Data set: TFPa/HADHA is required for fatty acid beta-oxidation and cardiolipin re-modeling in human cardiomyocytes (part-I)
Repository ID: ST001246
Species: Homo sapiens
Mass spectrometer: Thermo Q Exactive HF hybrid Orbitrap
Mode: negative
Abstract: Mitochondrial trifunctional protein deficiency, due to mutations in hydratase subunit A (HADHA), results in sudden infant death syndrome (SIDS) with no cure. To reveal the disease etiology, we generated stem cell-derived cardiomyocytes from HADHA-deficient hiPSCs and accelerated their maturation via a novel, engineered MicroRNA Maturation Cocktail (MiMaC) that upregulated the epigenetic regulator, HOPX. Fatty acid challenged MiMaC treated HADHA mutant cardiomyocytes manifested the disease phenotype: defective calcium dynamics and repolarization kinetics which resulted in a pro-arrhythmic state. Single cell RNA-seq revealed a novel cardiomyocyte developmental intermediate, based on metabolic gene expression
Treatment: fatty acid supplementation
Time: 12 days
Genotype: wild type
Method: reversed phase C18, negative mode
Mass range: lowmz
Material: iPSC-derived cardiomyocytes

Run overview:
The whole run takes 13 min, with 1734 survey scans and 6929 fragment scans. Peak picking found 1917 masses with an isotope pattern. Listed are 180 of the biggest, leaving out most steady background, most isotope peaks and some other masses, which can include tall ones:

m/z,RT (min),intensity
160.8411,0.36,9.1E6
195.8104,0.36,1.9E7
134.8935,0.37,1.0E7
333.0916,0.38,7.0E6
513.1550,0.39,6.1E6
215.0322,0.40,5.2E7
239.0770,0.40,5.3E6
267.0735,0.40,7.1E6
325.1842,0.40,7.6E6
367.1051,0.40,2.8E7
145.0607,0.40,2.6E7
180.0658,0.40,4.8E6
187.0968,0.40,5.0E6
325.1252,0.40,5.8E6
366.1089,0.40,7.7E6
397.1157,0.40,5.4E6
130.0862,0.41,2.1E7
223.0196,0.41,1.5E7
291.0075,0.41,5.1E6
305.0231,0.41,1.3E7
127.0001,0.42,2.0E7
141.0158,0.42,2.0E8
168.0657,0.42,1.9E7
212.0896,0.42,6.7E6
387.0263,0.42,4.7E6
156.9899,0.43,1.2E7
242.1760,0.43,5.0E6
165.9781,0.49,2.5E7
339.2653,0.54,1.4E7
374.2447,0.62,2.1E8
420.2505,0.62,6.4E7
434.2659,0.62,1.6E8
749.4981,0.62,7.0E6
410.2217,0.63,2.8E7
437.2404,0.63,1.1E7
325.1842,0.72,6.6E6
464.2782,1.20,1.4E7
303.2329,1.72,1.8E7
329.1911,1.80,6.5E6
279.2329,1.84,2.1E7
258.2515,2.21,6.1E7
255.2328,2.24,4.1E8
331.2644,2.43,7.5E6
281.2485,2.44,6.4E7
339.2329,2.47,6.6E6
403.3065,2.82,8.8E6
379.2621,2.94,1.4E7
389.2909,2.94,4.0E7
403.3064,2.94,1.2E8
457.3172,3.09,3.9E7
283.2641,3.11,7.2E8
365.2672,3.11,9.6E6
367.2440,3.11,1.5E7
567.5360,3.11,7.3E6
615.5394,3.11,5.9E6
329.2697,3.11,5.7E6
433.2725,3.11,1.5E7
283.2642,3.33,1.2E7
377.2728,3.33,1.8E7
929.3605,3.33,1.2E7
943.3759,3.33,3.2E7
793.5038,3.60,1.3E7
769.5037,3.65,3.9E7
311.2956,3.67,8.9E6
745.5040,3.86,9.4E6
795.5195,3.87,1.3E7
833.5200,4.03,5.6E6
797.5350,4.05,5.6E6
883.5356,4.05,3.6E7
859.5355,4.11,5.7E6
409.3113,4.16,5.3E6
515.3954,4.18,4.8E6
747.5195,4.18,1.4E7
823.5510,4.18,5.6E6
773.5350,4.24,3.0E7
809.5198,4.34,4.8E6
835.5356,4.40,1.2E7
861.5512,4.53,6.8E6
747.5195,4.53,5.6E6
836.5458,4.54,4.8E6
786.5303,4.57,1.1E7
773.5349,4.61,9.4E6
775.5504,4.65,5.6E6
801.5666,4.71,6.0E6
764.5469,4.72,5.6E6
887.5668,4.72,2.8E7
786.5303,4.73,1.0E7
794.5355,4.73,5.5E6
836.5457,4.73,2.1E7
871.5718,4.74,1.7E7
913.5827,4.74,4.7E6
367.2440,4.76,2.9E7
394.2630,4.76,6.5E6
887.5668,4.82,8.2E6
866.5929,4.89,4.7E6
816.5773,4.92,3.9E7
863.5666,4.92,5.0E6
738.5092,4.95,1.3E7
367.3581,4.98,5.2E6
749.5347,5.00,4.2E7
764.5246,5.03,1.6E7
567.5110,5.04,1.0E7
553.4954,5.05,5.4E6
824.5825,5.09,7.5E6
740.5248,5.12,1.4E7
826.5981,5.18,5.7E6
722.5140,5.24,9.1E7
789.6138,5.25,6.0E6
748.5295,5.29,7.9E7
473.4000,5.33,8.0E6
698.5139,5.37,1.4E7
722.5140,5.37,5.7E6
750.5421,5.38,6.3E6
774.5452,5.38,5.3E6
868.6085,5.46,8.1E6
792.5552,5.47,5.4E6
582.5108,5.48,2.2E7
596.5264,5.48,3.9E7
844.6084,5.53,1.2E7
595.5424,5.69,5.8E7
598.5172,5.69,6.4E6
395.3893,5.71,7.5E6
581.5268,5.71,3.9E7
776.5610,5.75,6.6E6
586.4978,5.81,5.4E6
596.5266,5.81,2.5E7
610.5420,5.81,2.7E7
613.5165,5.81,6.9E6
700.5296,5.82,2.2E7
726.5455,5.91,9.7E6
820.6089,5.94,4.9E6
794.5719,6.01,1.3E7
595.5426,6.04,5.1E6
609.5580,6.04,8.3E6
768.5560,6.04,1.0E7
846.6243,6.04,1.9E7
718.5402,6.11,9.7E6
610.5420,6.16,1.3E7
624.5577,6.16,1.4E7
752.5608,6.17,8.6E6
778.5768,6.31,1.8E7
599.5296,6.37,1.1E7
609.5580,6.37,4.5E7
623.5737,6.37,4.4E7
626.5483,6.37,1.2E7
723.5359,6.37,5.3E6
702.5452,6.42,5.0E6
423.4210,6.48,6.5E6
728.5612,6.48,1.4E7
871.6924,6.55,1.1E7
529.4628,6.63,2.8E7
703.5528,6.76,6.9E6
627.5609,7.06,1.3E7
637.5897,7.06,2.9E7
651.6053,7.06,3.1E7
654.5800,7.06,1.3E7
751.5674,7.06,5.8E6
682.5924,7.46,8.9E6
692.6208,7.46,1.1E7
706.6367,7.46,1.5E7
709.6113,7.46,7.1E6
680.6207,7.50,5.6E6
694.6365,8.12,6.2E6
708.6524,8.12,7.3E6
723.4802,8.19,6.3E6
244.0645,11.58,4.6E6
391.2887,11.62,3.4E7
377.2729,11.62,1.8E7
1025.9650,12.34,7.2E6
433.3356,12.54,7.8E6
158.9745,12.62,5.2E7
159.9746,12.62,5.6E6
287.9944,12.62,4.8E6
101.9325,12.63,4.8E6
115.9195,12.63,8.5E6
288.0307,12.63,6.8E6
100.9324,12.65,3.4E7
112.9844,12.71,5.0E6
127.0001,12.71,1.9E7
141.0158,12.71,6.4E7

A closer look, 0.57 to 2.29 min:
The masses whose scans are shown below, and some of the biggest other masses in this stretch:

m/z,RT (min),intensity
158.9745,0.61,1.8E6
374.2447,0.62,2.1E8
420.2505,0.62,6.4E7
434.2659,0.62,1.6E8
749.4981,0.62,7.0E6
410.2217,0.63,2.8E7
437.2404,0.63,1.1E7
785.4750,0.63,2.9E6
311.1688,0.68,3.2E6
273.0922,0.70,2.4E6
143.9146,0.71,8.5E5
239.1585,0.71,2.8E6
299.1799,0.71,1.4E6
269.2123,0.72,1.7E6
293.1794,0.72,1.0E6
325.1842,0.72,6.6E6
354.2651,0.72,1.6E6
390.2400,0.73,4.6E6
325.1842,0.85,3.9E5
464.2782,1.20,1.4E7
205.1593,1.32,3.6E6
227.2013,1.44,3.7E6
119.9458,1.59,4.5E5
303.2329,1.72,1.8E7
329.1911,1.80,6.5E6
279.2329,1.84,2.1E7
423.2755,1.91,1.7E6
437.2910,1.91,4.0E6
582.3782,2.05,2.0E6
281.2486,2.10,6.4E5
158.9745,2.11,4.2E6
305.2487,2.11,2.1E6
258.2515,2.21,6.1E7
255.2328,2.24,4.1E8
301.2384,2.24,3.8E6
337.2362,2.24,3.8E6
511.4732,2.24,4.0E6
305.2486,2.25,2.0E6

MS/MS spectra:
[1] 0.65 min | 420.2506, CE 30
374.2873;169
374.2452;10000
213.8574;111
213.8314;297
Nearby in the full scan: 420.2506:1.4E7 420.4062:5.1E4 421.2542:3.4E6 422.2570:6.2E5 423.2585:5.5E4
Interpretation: Ion formula probably C22H34N3O5-. A better scan would help confirm this. (p = 0.81).
Fragment ions:
- m/z 374.2452 C21H32N3O3- loss of CH2O2

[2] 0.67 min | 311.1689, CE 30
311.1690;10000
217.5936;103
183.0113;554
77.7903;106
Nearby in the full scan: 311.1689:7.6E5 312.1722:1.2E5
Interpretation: Ion C17H27O3S-, likely [M-H]- of C17H28O3S; structure open. (p = 0.93). Likely class: Benzene and substituted derivatives. A better scan would help confirm this.
Structure candidates for C17H28O3S [M-H]-, most likely first:
- 4-undecan-3-ylbenzenesulfonic acid, CCCCCCCCC(CC)c1ccc(S(=O)(=O)O)cc1, p=0.12
- 4-undecan-6-ylbenzenesulfonic acid, CCCCCC(CCCCC)c1ccc(S(=O)(=O)O)cc1, p=0.10
- C11-LAS, CCCCCCC(CCCC)c1ccc(S(=O)(=O)O)cc1, p=0.06
- 4-undecan-2-ylbenzenesulfonic acid, CCCCCCCCCC(C)c1ccc(S(=O)(=O)O)cc1, p=0.06
- not listed, p=0.66
Fragment ions:
- m/z 311.1690 C17H27O3S- precursor
- m/z 183.0113 C8H7O3S-

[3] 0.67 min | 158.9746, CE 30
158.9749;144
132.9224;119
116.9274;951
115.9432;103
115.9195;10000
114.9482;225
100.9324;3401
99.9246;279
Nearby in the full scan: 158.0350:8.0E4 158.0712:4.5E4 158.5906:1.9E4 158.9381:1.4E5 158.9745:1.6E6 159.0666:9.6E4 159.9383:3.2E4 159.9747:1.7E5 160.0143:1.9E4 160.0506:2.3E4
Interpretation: Likely inorganic or metal-containing ion. (p = 0.80)

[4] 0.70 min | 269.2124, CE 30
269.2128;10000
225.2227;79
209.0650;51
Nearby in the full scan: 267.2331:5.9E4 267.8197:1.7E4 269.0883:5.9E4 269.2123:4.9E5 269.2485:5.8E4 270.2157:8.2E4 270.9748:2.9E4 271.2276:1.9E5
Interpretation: Ion C16H29O3-, likely [M-H]- of C16H30O3; structure open. (p = 0.92). Likely class: Fatty Acyls. A better scan would help confirm this.
Fragment ions:
- m/z 269.2128 C16H29O3- precursor
- m/z 225.2227 C15H29O- loss of CO2

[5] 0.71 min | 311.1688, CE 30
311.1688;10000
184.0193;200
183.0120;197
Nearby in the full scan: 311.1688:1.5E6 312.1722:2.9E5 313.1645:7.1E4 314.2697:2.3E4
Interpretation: Ion C17H27O3S-, likely [M-H]- of C17H28O3S; structure open. (p = 1.00). Likely class: Benzene and substituted derivatives.
Structure candidates for C17H28O3S [M-H]-, most likely first:
- 4-undecan-2-ylbenzenesulfonic acid, CCCCCCCCCC(C)c1ccc(S(=O)(=O)O)cc1, p=0.19
- not listed, p=0.81
Fragment ions:
- m/z 311.1688 C17H27O3S- precursor
- m/z 184.0193 C8H8O3S-•
- m/z 183.0120 C8H7O3S-

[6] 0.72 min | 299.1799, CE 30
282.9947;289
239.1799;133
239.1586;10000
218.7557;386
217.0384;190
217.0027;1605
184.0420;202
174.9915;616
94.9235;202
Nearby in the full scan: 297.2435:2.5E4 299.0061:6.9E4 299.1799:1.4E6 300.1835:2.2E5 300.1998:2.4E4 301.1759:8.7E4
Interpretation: Formula candidates: C15H27N2O2S-, score 0.42. Mass differences fit C2H4O2 to 239.1586.

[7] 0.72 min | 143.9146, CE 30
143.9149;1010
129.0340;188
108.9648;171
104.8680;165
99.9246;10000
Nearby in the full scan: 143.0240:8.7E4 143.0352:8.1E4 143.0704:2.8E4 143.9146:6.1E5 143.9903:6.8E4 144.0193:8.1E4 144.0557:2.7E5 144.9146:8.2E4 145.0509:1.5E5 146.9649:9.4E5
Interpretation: Likely inorganic or metal-containing ion. (p = 0.65)

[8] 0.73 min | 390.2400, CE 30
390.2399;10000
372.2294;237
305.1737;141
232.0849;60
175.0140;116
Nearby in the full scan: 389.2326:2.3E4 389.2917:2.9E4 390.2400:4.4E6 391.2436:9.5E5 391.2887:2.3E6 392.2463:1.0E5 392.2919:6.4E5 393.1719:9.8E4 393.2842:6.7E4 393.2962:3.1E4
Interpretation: Ion C21H32N3O4-, likely [M-H]- of C21H33N3O4; structure open. (p = 0.89).
Structure candidates for C21H33N3O4 [M-H]-, most likely first:
- CC(C)(C)C(=O)Nc1cc(NC(=O)C(C)(C)C)c(O)c(NC(=O)C(C)(C)C)c1 (in silico), p=0.14
- CC(C)(C)NC(=O)c1cc(NC(=O)C(C)(C)C)c(O)c(NC(=O)C(C)(C)C)c1, p=0.06
- CC(C)(C)NC(=O)c1cc(NC(=O)C(C)(C)C)cc(NC(=O)C(C)(C)C)c1O, p=0.03
- not listed, p=0.77
Fragment ions:
- m/z 390.2399 C21H32N3O4- precursor
- m/z 372.2294 C21H30N3O3- loss of H2O
- m/z 305.1737 C16H23N3O3-•
- m/z 232.0849 C12H12N2O3-•

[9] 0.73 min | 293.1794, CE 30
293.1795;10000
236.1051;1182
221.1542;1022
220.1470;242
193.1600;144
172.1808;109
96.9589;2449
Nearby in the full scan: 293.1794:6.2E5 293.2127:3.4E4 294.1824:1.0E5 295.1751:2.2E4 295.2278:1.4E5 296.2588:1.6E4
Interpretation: Ion formula probably C14H29O4S-. The call may need more than this one scan.

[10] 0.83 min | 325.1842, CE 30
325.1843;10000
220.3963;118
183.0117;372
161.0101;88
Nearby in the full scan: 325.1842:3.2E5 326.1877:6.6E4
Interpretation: Ion C18H29O3S-, likely [M-H]- of C18H30O3S; structure open. (p = 0.93). Likely class: Benzene and substituted derivatives. A better scan would help confirm this.
Structure candidates for C18H30O3S [M-H]-, most likely first:
- 4-dodecan-3-ylbenzenesulfonic acid, CCCCCCCCCC(CC)c1ccc(S(=O)(=O)O)cc1, p=0.16
- 4-dodecan-6-ylbenzenesulfonic acid, CCCCCCC(CCCCC)c1ccc(S(=O)(=O)O)cc1, p=0.11
- 4-dodecan-2-ylbenzenesulfonic acid, CCCCCCCCCCC(C)c1ccc(S(=O)(=O)O)cc1, p=0.06
- Dodecylbenzenesulfonic acid, CCCCCCCCCCCCc1ccc(S(=O)(=O)O)cc1, p=0.05
- not listed, p=0.62
Fragment ions:
- m/z 325.1843 C18H29O3S- precursor
- m/z 183.0117 C8H7O3S-

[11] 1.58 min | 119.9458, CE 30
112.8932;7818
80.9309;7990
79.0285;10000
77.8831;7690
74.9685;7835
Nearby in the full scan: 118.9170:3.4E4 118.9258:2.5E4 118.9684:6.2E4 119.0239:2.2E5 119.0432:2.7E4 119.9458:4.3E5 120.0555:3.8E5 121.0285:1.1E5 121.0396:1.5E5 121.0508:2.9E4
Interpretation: Likely inorganic or metal-containing ion. (p = 0.65) The spectrum may be mixed.

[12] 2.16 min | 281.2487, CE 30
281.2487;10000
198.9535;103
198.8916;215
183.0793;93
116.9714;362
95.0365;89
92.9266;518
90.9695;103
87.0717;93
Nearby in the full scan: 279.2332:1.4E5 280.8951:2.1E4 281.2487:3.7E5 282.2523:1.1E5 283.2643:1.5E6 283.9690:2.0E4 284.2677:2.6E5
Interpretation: Likely inorganic or metal-containing ion. (p = 0.80)

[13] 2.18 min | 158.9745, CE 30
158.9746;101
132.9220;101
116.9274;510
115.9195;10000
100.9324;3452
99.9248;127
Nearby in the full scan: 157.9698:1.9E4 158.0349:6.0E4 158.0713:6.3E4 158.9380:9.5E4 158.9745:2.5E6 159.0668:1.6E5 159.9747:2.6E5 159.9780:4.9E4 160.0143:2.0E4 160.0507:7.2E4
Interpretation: Likely inorganic or metal-containing ion. (p = 0.80)

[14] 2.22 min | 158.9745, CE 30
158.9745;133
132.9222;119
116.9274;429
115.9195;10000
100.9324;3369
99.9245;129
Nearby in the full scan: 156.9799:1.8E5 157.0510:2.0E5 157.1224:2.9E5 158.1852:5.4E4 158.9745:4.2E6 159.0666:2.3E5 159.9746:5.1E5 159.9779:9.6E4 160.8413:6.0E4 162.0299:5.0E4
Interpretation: Likely inorganic or metal-containing ion. (p = 0.80)

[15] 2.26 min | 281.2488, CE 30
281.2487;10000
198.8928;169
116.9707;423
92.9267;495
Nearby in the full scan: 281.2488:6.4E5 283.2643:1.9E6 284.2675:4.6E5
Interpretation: Ion formula probably C18H33O2-.

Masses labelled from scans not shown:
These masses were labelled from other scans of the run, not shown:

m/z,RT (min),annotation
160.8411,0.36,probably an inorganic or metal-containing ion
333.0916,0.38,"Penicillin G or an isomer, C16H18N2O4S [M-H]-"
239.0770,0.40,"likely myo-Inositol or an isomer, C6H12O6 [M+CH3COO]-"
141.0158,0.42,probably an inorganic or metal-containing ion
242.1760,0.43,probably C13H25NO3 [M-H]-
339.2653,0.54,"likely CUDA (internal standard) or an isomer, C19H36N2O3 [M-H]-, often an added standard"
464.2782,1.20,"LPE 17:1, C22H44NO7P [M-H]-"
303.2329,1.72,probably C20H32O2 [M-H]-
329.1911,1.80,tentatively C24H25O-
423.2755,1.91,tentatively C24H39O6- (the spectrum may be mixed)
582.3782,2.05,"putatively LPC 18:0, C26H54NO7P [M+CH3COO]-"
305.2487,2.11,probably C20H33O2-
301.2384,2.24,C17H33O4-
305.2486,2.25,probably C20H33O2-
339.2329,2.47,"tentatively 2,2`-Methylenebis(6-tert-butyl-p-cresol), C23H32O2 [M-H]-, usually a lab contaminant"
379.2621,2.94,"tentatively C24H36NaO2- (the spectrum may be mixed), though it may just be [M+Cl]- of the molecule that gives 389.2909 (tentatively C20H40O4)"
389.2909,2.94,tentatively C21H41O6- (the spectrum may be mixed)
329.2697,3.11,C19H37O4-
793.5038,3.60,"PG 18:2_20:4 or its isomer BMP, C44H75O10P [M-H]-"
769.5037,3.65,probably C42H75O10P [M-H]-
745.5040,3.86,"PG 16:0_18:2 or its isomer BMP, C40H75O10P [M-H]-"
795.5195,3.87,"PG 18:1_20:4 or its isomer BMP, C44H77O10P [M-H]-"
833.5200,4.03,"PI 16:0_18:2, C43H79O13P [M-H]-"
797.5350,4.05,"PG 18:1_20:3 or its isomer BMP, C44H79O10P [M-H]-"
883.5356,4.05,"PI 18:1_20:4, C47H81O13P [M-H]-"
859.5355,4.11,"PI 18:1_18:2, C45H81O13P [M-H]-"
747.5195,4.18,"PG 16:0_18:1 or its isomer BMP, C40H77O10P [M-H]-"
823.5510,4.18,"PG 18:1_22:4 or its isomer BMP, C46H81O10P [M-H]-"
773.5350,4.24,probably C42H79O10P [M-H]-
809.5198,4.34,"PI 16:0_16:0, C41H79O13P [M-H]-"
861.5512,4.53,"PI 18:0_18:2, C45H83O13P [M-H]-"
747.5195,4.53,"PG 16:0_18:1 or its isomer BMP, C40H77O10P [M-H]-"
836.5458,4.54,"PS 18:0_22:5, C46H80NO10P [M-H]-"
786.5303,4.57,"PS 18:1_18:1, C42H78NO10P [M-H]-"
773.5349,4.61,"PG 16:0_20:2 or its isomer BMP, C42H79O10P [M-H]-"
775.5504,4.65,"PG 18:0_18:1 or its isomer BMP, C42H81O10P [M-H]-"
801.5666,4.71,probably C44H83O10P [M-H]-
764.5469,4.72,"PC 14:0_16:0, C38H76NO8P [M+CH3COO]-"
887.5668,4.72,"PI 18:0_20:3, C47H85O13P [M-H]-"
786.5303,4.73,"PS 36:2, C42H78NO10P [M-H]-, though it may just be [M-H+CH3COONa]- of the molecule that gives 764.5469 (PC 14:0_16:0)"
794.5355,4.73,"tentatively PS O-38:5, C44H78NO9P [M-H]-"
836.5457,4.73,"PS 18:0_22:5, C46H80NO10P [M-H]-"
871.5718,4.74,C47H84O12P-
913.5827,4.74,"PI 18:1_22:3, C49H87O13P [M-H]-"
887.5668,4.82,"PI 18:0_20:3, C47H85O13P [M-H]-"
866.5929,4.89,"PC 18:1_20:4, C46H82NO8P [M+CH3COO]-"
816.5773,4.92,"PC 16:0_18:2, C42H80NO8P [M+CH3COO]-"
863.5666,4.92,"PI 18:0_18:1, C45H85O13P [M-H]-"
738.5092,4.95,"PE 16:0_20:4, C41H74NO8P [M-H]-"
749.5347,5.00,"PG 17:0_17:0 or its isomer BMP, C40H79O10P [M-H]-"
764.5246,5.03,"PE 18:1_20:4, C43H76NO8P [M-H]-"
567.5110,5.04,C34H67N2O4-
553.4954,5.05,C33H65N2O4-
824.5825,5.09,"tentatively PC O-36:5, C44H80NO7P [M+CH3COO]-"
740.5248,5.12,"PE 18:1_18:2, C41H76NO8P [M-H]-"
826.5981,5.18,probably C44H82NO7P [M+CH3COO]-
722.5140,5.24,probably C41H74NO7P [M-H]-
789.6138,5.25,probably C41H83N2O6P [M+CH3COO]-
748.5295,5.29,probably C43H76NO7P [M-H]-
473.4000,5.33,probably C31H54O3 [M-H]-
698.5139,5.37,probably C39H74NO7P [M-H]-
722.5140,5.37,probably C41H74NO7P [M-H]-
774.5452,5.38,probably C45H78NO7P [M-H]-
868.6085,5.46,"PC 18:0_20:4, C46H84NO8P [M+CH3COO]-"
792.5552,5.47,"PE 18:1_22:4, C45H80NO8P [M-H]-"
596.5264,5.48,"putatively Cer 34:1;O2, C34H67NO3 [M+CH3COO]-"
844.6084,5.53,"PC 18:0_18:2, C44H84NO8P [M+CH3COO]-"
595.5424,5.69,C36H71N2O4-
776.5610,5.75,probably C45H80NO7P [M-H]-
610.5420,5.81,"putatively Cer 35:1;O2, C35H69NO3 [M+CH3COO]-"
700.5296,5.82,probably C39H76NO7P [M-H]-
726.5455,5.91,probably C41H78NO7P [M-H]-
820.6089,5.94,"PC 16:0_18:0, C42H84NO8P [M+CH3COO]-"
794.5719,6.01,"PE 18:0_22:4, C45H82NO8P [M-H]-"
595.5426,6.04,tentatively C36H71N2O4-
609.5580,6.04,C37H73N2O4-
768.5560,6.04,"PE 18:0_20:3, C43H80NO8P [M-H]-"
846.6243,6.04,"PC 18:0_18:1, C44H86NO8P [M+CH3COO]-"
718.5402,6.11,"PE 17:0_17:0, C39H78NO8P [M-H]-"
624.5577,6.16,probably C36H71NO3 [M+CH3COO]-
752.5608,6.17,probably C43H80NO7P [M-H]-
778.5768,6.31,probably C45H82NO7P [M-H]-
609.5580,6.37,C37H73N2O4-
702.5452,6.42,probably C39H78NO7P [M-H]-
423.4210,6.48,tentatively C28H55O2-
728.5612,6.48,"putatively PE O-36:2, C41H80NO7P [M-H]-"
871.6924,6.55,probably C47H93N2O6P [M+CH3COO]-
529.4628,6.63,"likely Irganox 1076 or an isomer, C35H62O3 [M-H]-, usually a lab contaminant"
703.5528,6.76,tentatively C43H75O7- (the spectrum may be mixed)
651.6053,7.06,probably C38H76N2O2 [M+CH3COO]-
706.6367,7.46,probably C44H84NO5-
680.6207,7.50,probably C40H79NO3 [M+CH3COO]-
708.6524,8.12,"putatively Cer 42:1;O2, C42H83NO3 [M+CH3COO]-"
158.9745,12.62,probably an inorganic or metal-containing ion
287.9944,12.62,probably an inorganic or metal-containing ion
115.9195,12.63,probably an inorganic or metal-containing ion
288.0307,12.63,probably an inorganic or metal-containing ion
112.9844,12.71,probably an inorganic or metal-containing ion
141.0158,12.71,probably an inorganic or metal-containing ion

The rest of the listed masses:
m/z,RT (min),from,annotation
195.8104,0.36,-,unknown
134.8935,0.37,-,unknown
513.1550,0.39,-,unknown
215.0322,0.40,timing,probably [M+Cl]- of the molecule that gives 239.0770 (likely myo-Inositol or an isomer)
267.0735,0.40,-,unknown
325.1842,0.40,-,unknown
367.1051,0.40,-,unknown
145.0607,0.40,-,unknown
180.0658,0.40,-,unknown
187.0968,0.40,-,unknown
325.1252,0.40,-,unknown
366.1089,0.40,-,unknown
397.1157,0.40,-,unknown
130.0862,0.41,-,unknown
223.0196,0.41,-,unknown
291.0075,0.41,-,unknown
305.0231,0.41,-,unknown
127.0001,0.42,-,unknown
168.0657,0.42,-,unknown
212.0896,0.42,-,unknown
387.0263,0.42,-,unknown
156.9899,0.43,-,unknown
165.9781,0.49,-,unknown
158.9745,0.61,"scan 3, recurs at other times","probably an inorganic or metal-containing ion (perhaps background, or a peak's tail)"
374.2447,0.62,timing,probably [M-H]- of the molecule that gives 420.2505 (tentatively C21H33N3O3)
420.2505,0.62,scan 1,"tentatively C22H34N3O5-, which with 374.2447, 434.2659, 410.2217, 437.2404 and 749.4981 fits [M+HCOO]- of C21H33N3O3"
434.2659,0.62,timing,probably [M+CH3COO]- of the molecule that gives 420.2505 (tentatively C21H33N3O3)
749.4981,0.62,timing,probably [2M-H]- of the molecule that gives 420.2505 (tentatively C21H33N3O3)
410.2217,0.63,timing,probably [M+Cl]- of the molecule that gives 420.2505 (tentatively C21H33N3O3)
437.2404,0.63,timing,probably [M+NO3]- of the molecule that gives 420.2505 (tentatively C21H33N3O3)
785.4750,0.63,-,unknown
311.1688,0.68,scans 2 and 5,probably C17H28O3S [M-H]-
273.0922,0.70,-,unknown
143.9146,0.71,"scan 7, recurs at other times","probably an inorganic or metal-containing ion (perhaps background, or a peak's tail)"
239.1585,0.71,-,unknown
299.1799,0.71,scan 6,unknown
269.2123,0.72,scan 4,probably C16H30O3 [M-H]-
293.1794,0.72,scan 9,tentatively C14H29O4S-
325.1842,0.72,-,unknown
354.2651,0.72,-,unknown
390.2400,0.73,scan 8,probably C21H33N3O4 [M-H]-
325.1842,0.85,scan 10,probably C18H30O3S [M-H]-
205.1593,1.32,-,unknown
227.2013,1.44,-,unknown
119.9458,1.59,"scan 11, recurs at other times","probably an inorganic or metal-containing ion (perhaps background, or a peak's tail)"
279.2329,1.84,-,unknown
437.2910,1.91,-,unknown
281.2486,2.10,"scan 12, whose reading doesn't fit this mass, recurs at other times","unknown (perhaps background, or a peak's tail)"
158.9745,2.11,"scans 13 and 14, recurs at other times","probably an inorganic or metal-containing ion (perhaps background, or a peak's tail)"
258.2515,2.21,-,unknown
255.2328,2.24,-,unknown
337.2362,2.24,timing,probably [M-H+CH3COONa]- of the molecule that gives 301.2384 (C16H32O2)
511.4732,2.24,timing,probably [2M-H]- of the molecule that gives 301.2384 (C16H32O2)
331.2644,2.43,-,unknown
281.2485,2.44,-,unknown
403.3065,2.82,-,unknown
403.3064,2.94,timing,probably [M+CH3COO]- of the molecule that gives 389.2909 (tentatively C20H40O4)
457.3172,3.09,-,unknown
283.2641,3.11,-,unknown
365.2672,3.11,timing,probably [M-H+CH3COONa]- of the molecule that gives 329.2697 (C18H36O2)
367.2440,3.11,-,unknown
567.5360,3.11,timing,probably [2M-H]- of the molecule that gives 329.2697 (C18H36O2)
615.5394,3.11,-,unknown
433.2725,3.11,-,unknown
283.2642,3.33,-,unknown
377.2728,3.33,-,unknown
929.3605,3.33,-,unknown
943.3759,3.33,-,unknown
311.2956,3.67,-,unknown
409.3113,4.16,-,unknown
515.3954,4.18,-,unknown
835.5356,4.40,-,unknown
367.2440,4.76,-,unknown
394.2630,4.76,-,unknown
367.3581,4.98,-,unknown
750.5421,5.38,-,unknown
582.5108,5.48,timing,probably [M+HCOO]- of the molecule that gives 596.5264 (putatively Cer 34:1;O2)
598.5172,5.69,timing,probably [M+NO3]- of the molecule that gives 595.5424 (C34H68N2O2)
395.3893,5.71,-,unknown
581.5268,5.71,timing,probably [M+HCOO]- of the molecule that gives 595.5424 (C34H68N2O2)
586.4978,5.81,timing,probably [M+Cl]- of the molecule that gives 610.5420 (putatively Cer 35:1;O2)
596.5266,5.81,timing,probably [M+HCOO]- of the molecule that gives 610.5420 (putatively Cer 35:1;O2)
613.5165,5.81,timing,probably [M+NO3]- of the molecule that gives 610.5420 (putatively Cer 35:1;O2)
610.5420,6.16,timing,probably [M+HCOO]- of the molecule that gives 624.5577 (C36H71NO3)
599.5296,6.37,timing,probably [M+Cl]- of the molecule that gives 609.5580 (C36H72N2O2)
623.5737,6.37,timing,probably [M+CH3COO]- of the molecule that gives 609.5580 (C36H72N2O2)
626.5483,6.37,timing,probably [M+NO3]- of the molecule that gives 609.5580 (C36H72N2O2)
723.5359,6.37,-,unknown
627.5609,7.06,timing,probably [M+Cl]- of the molecule that gives 651.6053 (C38H76N2O2)
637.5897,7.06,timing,probably [M+HCOO]- of the molecule that gives 651.6053 (C38H76N2O2)
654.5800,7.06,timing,probably [M+NO3]- of the molecule that gives 651.6053 (C38H76N2O2)
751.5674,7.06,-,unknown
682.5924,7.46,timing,probably [M+Cl]- of the molecule that gives 706.6367 (C42H81NO3)
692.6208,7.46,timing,probably [M+HCOO]- of the molecule that gives 706.6367 (C42H81NO3)
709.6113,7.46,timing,probably [M+NO3]- of the molecule that gives 706.6367 (C42H81NO3)
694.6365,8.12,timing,probably [M+HCOO]- of the molecule that gives 708.6524 (putatively Cer 42:1;O2)
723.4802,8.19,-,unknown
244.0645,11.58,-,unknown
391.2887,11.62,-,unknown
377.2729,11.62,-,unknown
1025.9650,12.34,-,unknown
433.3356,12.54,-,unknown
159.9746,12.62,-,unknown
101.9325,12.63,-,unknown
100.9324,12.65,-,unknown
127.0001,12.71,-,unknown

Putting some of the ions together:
- At 0.40 min, 2 masses probably come from one molecule, likely myo-Inositol or an isomer (C6H12O6): 239.0770 [M+CH3COO]- and 215.0322 [M+Cl]-.
- At 0.62 min, 6 masses probably come from one molecule, C21H33N3O3: 420.2505 [M+HCOO]-, 374.2447 [M-H]-, 434.2659 [M+CH3COO]-, 410.2217 [M+Cl]-, 437.2404 [M+NO3]- and 749.4981 [2M-H]-.
- At 2.24 min, 3 masses probably come from one molecule, C16H32O2: 301.2384 [M+HCOO]-, 337.2362 [M-H+CH3COONa]- and 511.4732 [2M-H]-.
- At 2.94 min, 2 masses probably come from one molecule, C20H40O4: 389.2909 [M+HCOO]- and 403.3064 [M+CH3COO]-.
- At 3.11 min, 3 masses probably come from one molecule, C18H36O2: 329.2697 [M+HCOO]-, 365.2672 [M-H+CH3COONa]- and 567.5360 [2M-H]-.
- At 5.48 min, 2 masses probably come from one molecule, putatively Cer 34:1;O2 (C34H67NO3): 596.5264 [M+CH3COO]- and 582.5108 [M+HCOO]-.
- At 5.69 min, 3 masses probably come from one molecule, C34H68N2O2: 595.5424 [M+CH3COO]-, 581.5268 [M+HCOO]- and 598.5172 [M+NO3]-.
- At 5.81 min, 4 masses probably come from one molecule, putatively Cer 35:1;O2 (C35H69NO3): 610.5420 [M+CH3COO]-, 596.5266 [M+HCOO]-, 586.4978 [M+Cl]- and 613.5165 [M+NO3]-.
- At 6.16 min, 2 masses probably come from one molecule, C36H71NO3: 624.5577 [M+CH3COO]- and 610.5420 [M+HCOO]-.
- At 6.37 min, 4 masses probably come from one molecule, C36H72N2O2: 609.5580 [M+HCOO]-, 623.5737 [M+CH3COO]-, 599.5296 [M+Cl]- and 626.5483 [M+NO3]-.
- At 7.06 min, 4 masses probably come from one molecule, C38H76N2O2: 651.6053 [M+CH3COO]-, 637.5897 [M+HCOO]-, 627.5609 [M+Cl]- and 654.5800 [M+NO3]-.
- At 7.46 min, 4 masses probably come from one molecule, C42H81NO3: 706.6367 [M+CH3COO]-, 692.6208 [M+HCOO]-, 682.5924 [M+Cl]- and 709.6113 [M+NO3]-.
- At 8.12 min, 2 masses probably come from one molecule, putatively Cer 42:1;O2 (C42H83NO3): 708.6524 [M+CH3COO]- and 694.6365 [M+HCOO]-.